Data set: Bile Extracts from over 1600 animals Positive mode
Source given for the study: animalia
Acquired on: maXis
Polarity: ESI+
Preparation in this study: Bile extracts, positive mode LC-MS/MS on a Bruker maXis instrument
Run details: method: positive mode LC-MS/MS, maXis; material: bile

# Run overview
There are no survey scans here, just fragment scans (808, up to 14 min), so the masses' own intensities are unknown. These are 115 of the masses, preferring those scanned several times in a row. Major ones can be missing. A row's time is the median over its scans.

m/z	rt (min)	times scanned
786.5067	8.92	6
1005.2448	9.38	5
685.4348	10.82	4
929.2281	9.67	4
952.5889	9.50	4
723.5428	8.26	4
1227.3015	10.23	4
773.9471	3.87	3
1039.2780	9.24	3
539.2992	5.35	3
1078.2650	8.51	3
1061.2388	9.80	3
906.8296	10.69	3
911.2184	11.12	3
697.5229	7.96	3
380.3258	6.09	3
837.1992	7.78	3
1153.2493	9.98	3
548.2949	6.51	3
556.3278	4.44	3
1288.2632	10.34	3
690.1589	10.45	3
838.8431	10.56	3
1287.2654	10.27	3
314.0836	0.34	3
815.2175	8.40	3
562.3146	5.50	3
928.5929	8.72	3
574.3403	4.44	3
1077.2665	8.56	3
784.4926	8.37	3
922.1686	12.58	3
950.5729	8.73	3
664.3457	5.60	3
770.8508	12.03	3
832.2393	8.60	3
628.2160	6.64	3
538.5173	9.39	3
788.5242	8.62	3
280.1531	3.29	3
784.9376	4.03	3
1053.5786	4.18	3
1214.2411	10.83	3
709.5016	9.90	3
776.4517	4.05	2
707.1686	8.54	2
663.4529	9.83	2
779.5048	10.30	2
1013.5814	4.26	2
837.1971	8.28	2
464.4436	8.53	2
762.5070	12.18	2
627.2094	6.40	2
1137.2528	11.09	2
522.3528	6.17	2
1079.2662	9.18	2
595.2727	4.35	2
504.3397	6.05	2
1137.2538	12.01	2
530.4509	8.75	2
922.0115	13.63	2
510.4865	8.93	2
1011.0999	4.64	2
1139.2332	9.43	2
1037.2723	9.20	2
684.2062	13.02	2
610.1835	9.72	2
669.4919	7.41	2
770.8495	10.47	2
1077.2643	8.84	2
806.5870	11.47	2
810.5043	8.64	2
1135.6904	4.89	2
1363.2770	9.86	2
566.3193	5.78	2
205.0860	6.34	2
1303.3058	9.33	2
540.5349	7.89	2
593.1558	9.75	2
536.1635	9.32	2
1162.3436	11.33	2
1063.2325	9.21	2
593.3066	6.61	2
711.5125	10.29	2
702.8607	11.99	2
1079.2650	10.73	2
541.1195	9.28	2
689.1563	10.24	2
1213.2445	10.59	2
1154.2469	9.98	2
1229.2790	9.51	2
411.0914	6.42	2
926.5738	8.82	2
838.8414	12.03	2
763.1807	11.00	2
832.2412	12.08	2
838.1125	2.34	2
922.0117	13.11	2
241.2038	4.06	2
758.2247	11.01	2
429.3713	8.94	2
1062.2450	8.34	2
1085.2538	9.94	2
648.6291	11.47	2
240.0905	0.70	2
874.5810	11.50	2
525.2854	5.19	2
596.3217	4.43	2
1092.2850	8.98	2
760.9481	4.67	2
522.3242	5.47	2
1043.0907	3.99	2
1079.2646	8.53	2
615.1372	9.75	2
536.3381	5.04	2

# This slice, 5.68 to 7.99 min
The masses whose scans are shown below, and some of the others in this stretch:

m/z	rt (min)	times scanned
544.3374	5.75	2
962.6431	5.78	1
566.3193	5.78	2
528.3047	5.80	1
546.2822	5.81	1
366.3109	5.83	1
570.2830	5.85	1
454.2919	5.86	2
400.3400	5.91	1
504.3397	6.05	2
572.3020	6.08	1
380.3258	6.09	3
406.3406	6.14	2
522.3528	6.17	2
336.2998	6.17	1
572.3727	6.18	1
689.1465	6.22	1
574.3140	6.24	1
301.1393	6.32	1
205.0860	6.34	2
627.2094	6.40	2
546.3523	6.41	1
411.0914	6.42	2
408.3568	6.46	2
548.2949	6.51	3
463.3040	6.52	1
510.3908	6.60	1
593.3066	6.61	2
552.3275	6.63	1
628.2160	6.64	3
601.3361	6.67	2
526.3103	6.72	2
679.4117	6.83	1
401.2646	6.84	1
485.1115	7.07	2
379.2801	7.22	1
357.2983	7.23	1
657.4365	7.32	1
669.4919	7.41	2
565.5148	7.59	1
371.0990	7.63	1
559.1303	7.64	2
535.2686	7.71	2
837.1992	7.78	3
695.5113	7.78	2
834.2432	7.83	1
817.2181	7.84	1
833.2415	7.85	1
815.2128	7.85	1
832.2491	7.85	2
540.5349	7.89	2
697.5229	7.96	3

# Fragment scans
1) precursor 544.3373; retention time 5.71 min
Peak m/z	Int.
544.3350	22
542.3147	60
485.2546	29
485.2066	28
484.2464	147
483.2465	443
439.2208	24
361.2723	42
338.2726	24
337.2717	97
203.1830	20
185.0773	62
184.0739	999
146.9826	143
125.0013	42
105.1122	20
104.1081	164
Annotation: Probably LPC 20:4, C28H50NO7P, as [M+H]+. (p = 0.73).
Annotated peaks:
  m/z 104.1081 C5H14NO+
  m/z 125.0013 C2H6O4P+
  m/z 184.0739 C5H15NO4P+
  m/z 361.2723 C23H37O3+
  m/z 544.3350 C28H51NO7P+ (precursor)

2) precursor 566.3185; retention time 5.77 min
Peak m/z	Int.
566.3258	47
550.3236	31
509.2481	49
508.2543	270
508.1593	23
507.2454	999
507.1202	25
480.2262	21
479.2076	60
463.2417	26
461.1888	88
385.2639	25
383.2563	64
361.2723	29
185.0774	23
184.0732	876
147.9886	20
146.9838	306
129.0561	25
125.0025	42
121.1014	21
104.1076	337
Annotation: Comes out with scan 1, and together they fit one molecule, C28H50NO7P, as [M+H]+ there and [M+Na]+ here. A weak lead: LPC 20:4, C28H50NO7P, [M+Na]+. (p = 0.56).
Annotated peaks:
  m/z 104.1076 C5H14NO+
  m/z 146.9838 C4H4O4P+
  m/z 507.2454 C25H41NaO7P+ loss of C3H9N
  m/z 508.2543 C25H42NaO7P+•
  m/z 566.3258 C28H50NNaO7P+ (precursor)

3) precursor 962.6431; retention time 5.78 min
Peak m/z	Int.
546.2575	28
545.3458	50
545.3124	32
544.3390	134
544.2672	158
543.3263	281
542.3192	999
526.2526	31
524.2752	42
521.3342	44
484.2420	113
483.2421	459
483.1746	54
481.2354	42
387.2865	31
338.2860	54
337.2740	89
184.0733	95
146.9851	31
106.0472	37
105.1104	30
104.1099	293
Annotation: Tentative composition C54H89N3NaO10+. Another ion of the same compound would help confirm this. (p = 0.60).
Annotated peaks:
  m/z 338.2860 C24H36N+
  m/z 542.3192 C28H45N3NaO6+

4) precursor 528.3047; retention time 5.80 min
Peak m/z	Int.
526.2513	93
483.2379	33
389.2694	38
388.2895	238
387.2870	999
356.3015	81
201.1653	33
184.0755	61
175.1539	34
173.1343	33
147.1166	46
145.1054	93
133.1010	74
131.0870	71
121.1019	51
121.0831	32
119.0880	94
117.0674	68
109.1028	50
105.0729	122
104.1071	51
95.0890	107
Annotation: Tentative composition C27H47NO7P+.

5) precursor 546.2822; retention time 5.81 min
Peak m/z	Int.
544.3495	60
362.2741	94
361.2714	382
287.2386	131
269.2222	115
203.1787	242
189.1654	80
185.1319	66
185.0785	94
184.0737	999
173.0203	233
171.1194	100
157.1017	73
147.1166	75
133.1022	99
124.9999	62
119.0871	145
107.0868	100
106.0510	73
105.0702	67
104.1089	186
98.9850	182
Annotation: A weak lead: LPS 20:4, C26H44NO9P, [M+H]+. (p = 0.57).
Annotated peaks:
  m/z 98.9850 H4O4P+
  m/z 105.0702 C8H9+
  m/z 106.0510 C3H8NO3+
  m/z 107.0868 C8H11+
  m/z 124.9999 C2H6O4P+
  m/z 133.1022 C10H13+
  m/z 147.1166 C11H15+
  m/z 157.1017 C12H13+
  m/z 173.0203 C3H10O6P+
  m/z 184.0737 C5H15NO4P+
  m/z 185.1319 C14H17+
  m/z 189.1654 C14H21+
  m/z 203.1787 C15H23+
  m/z 287.2386 C20H31O+

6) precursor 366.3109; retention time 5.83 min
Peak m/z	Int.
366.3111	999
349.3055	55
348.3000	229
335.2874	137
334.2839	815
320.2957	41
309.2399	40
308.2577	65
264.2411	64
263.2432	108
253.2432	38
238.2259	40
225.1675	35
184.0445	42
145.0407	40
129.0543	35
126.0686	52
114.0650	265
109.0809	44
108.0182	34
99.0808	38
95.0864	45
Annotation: Tentative composition C21H40N3O2+. This scan alone may not settle the call. (p = 0.75).
Annotated peaks:
  m/z 95.0864 C7H11+
  m/z 99.0808 C6H11O+
  m/z 108.0182 C4H2N3O+
  m/z 308.2577 C19H34NO2+ loss of C2H6N2
  m/z 334.2839 C20H36N3O+ loss of CH4O
  m/z 348.3000 C21H38N3O+ loss of H2O
  m/z 366.3111 C21H40N3O2+ (precursor)

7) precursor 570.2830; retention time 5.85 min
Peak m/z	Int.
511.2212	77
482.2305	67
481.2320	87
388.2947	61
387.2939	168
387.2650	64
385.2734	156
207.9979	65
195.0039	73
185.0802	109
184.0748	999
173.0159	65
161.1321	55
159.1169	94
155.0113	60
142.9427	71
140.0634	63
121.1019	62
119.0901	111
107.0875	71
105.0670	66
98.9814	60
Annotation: A weak lead: LPS 22:6, C28H44NO9P, [M+H]+. (p = 0.57).
Annotated peaks:
  m/z 121.1019 C9H13+
  m/z 155.0113 C3H8O5P+
  m/z 159.1169 C12H15+
  m/z 161.1321 C12H17+
  m/z 387.2650 C21H40O4P+
  m/z 482.2305 C24H37NO7P+ loss of C4H8O2

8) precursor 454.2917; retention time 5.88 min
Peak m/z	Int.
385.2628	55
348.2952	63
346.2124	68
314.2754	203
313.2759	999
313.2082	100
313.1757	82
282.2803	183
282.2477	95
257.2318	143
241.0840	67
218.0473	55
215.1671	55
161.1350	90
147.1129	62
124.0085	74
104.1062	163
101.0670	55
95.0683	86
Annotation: Lipid: LPE 16:0 (C21H44NO7P, [M+H]+).
Annotated peaks:
  m/z 241.0840 C8H18O6P+
  m/z 282.2803 C18H36NO+
  m/z 313.1757 C13H30O6P+
  m/z 313.2759 C19H37O3+

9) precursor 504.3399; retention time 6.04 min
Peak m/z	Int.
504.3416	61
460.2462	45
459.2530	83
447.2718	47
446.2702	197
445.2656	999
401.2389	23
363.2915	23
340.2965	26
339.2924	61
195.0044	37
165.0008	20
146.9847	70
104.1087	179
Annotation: Ion formula C24H52NNaO6P+; adduct and structure open. This scan alone may not settle the call.

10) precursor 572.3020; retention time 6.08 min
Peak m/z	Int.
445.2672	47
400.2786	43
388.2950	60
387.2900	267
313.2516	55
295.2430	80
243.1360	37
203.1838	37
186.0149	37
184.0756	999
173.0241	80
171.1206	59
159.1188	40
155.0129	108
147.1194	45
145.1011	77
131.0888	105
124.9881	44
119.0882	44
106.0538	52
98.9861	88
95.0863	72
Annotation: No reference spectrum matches. No formula scored well. Fragments with one fitting formula: 145.1011 C11H13+, 95.0863 C7H11+.

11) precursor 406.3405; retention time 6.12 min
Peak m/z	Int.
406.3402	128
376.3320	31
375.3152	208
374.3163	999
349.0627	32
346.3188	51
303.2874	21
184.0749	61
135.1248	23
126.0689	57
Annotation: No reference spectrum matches. Formula candidates: C24H44N3O2+, score 0.18. Neutral losses: CH4O to 374.3163.

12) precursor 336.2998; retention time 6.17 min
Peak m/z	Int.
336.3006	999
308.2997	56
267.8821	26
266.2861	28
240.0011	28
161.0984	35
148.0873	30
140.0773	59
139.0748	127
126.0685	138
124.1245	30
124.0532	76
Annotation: Tentative composition C20H38N3O+. This scan alone may not settle the call.

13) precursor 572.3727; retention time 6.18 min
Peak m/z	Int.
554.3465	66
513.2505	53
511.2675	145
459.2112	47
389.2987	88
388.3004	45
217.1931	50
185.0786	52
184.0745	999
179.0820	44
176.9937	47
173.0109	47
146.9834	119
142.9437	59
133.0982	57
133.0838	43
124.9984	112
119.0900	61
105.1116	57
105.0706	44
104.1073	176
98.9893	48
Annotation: Tentative composition C30H55NO7P+. (p = 0.85). Likely class: Glycerophospholipids.
Annotated peaks:
  m/z 104.1073 C5H14NO+
  m/z 105.0706 C8H9+
  m/z 146.9834 C4H4O4P+
  m/z 184.0745 C5H15NO4P+

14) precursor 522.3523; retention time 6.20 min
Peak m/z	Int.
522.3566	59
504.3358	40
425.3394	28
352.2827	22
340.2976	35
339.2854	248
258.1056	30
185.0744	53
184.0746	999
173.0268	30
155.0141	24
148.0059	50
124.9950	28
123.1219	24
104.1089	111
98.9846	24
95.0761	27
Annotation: Ion formula C26H53NO7P+; adduct and structure open. (p = 1.00) Likely class: Glycerophospholipids.

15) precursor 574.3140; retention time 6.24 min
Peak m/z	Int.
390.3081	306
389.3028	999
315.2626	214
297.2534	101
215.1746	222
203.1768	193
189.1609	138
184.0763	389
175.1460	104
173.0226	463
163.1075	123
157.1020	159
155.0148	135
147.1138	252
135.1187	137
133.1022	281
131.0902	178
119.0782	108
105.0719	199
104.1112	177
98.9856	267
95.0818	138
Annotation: Tentative composition C28H49NO9P+.

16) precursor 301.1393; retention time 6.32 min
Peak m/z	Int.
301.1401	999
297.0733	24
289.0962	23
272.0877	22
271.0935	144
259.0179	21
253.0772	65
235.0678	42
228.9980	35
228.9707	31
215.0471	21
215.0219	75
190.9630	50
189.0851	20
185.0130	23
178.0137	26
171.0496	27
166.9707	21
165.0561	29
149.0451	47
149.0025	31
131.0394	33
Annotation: Tentative composition C16H22NaO4+. This scan alone may not settle the call.

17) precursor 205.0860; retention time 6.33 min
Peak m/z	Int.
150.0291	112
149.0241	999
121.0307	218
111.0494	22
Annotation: Ion C12H13O3+, likely [M+H]+ of C12H12O3; structure open. This scan alone may not settle the call. (p = 0.81).
Annotated peaks:
  m/z 149.0241 C8H5O3+ loss of C4H8

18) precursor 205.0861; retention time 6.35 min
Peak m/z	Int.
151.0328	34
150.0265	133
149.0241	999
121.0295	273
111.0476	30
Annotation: Ion formula C12H13O3+; adduct and structure open. (p = 0.99).
Annotated peaks:
  m/z 121.0295 C7H5O2+ loss of C5H8O
  m/z 149.0241 C8H5O3+ loss of C4H8
Structure candidates for C12H14O4 [M+H-H2O]+, most likely first:
  Monobutyl phthalate, CCCCOC(=O)c1ccccc1C(=O)O 42%
  none of these 58%

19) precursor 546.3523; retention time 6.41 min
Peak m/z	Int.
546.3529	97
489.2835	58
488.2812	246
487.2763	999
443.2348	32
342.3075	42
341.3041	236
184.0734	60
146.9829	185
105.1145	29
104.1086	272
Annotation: Ion formula C26H54NNaO7P+; adduct and structure open. This scan alone may not settle the call.

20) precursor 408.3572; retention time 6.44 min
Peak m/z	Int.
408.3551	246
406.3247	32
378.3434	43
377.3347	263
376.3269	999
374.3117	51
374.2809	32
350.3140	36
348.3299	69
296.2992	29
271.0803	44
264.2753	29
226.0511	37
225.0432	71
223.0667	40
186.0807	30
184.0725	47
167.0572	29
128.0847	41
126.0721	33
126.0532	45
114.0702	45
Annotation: Tentative composition C24H46N3O2+. This scan alone may not settle the call. Much of the strong signal is not assigned to this ion.

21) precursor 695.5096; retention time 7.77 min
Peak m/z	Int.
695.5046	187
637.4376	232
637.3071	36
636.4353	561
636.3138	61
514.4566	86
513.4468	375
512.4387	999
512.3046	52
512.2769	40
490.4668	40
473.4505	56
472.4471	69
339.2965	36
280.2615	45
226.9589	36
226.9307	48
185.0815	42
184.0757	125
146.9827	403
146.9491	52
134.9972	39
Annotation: Ion C37H73N2NaO6P+, likely [M+Na]+ of C37H73N2O6P; structure open. (p = 0.95). Likely class: Sphingolipids.
Annotated peaks:
  m/z 146.9491 C3O5P+
  m/z 146.9827 C2H5NaO4P+
  m/z 184.0757 C12H10NO+
  m/z 280.2615 C16H35NNaO+
  m/z 472.4471 C30H59NNaO+
  m/z 636.4353 C34H64NNaO6P+ loss of C3H9N
  m/z 695.5046 C37H73N2NaO6P+ (precursor)

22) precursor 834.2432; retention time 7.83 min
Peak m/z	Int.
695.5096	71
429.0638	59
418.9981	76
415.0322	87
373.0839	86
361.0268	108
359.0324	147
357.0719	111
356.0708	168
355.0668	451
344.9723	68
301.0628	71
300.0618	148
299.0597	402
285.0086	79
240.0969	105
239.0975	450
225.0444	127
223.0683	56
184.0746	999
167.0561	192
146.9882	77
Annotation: Likely siloxane background ion. (p = 0.95)

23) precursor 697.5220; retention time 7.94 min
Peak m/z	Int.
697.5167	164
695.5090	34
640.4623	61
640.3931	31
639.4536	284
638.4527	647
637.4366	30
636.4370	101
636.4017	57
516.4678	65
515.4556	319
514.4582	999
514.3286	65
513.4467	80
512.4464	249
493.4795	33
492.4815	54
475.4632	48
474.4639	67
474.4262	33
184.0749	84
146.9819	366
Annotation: Ion C37H75N2NaO6P+, likely [M+Na]+ of C37H75N2O6P; structure open. (p = 0.95).
Annotated peaks:
  m/z 146.9819 C2H5NaO4P+
  m/z 474.4639 C30H61NNaO+
  m/z 492.4815 C32H62NO2+
  m/z 514.3286 C25H50NNaO6P+
  m/z 515.4556 C31H60N2NaO2+
  m/z 638.4527 C34H66NNaO6P+ loss of C3H9N

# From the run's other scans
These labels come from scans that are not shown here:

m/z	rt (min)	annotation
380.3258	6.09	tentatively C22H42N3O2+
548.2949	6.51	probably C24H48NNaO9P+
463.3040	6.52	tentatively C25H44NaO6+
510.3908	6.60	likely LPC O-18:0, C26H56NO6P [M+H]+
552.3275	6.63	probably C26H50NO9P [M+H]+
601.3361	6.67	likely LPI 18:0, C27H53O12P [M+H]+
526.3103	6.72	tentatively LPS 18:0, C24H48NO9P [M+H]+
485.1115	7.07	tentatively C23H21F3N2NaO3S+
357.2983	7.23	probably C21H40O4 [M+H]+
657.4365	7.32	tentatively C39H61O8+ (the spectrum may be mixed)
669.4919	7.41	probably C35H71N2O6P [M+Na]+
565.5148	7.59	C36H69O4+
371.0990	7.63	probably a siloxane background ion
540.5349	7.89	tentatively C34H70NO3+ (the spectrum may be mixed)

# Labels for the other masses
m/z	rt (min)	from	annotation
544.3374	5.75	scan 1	likely LPC 20:4, C28H50NO7P [M+H]+
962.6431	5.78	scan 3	tentatively C54H89N3NaO10+
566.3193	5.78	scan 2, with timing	probably [M+Na]+ of the molecule that gives 544.3374 (likely LPC 20:4)
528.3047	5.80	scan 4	tentatively C27H47NO7P+
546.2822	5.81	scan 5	tentatively LPS 20:4, C26H44NO9P [M+H]+
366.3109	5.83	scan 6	tentatively C21H40N3O2+
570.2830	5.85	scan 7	tentatively LPS 22:6, C28H44NO9P [M+H]+
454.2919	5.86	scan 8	LPE 16:0, C21H44NO7P [M+H]+
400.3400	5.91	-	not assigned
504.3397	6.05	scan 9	probably C24H52NNaO6P+
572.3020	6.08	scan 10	not assigned
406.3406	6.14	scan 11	not assigned
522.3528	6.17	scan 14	C26H53NO7P+
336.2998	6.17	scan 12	tentatively C20H38N3O+
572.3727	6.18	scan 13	tentatively C30H55NO7P+
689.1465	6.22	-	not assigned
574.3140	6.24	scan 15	tentatively C28H49NO9P+
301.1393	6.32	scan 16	tentatively C16H22NaO4+
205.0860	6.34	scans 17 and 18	probably C12H12O3 [M+H]+
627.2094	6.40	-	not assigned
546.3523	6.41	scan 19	probably C26H54NNaO7P+
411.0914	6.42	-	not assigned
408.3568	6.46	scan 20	tentatively C24H46N3O2+ (the spectrum may be mixed)
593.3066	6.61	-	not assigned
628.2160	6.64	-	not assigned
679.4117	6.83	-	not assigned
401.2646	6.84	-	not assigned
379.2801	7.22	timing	probably [M+Na]+ of the molecule that gives 357.2983 (C21H40O4)
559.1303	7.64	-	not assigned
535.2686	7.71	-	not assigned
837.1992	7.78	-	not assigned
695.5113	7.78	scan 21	probably C37H73N2O6P [M+Na]+
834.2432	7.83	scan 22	probably a siloxane background ion
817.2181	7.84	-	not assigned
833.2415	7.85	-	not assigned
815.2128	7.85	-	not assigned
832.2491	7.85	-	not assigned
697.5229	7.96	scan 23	probably C37H75N2O6P [M+Na]+

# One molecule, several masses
- At 5.75 min, 2 masses probably come from one molecule, likely LPC 20:4 (C28H50NO7P): 544.3374 [M+H]+ and 566.3193 [M+Na]+.
- At 7.23 min, 2 masses probably come from one molecule, C21H40O4: 357.2983 [M+H]+ and 379.2801 [M+Na]+.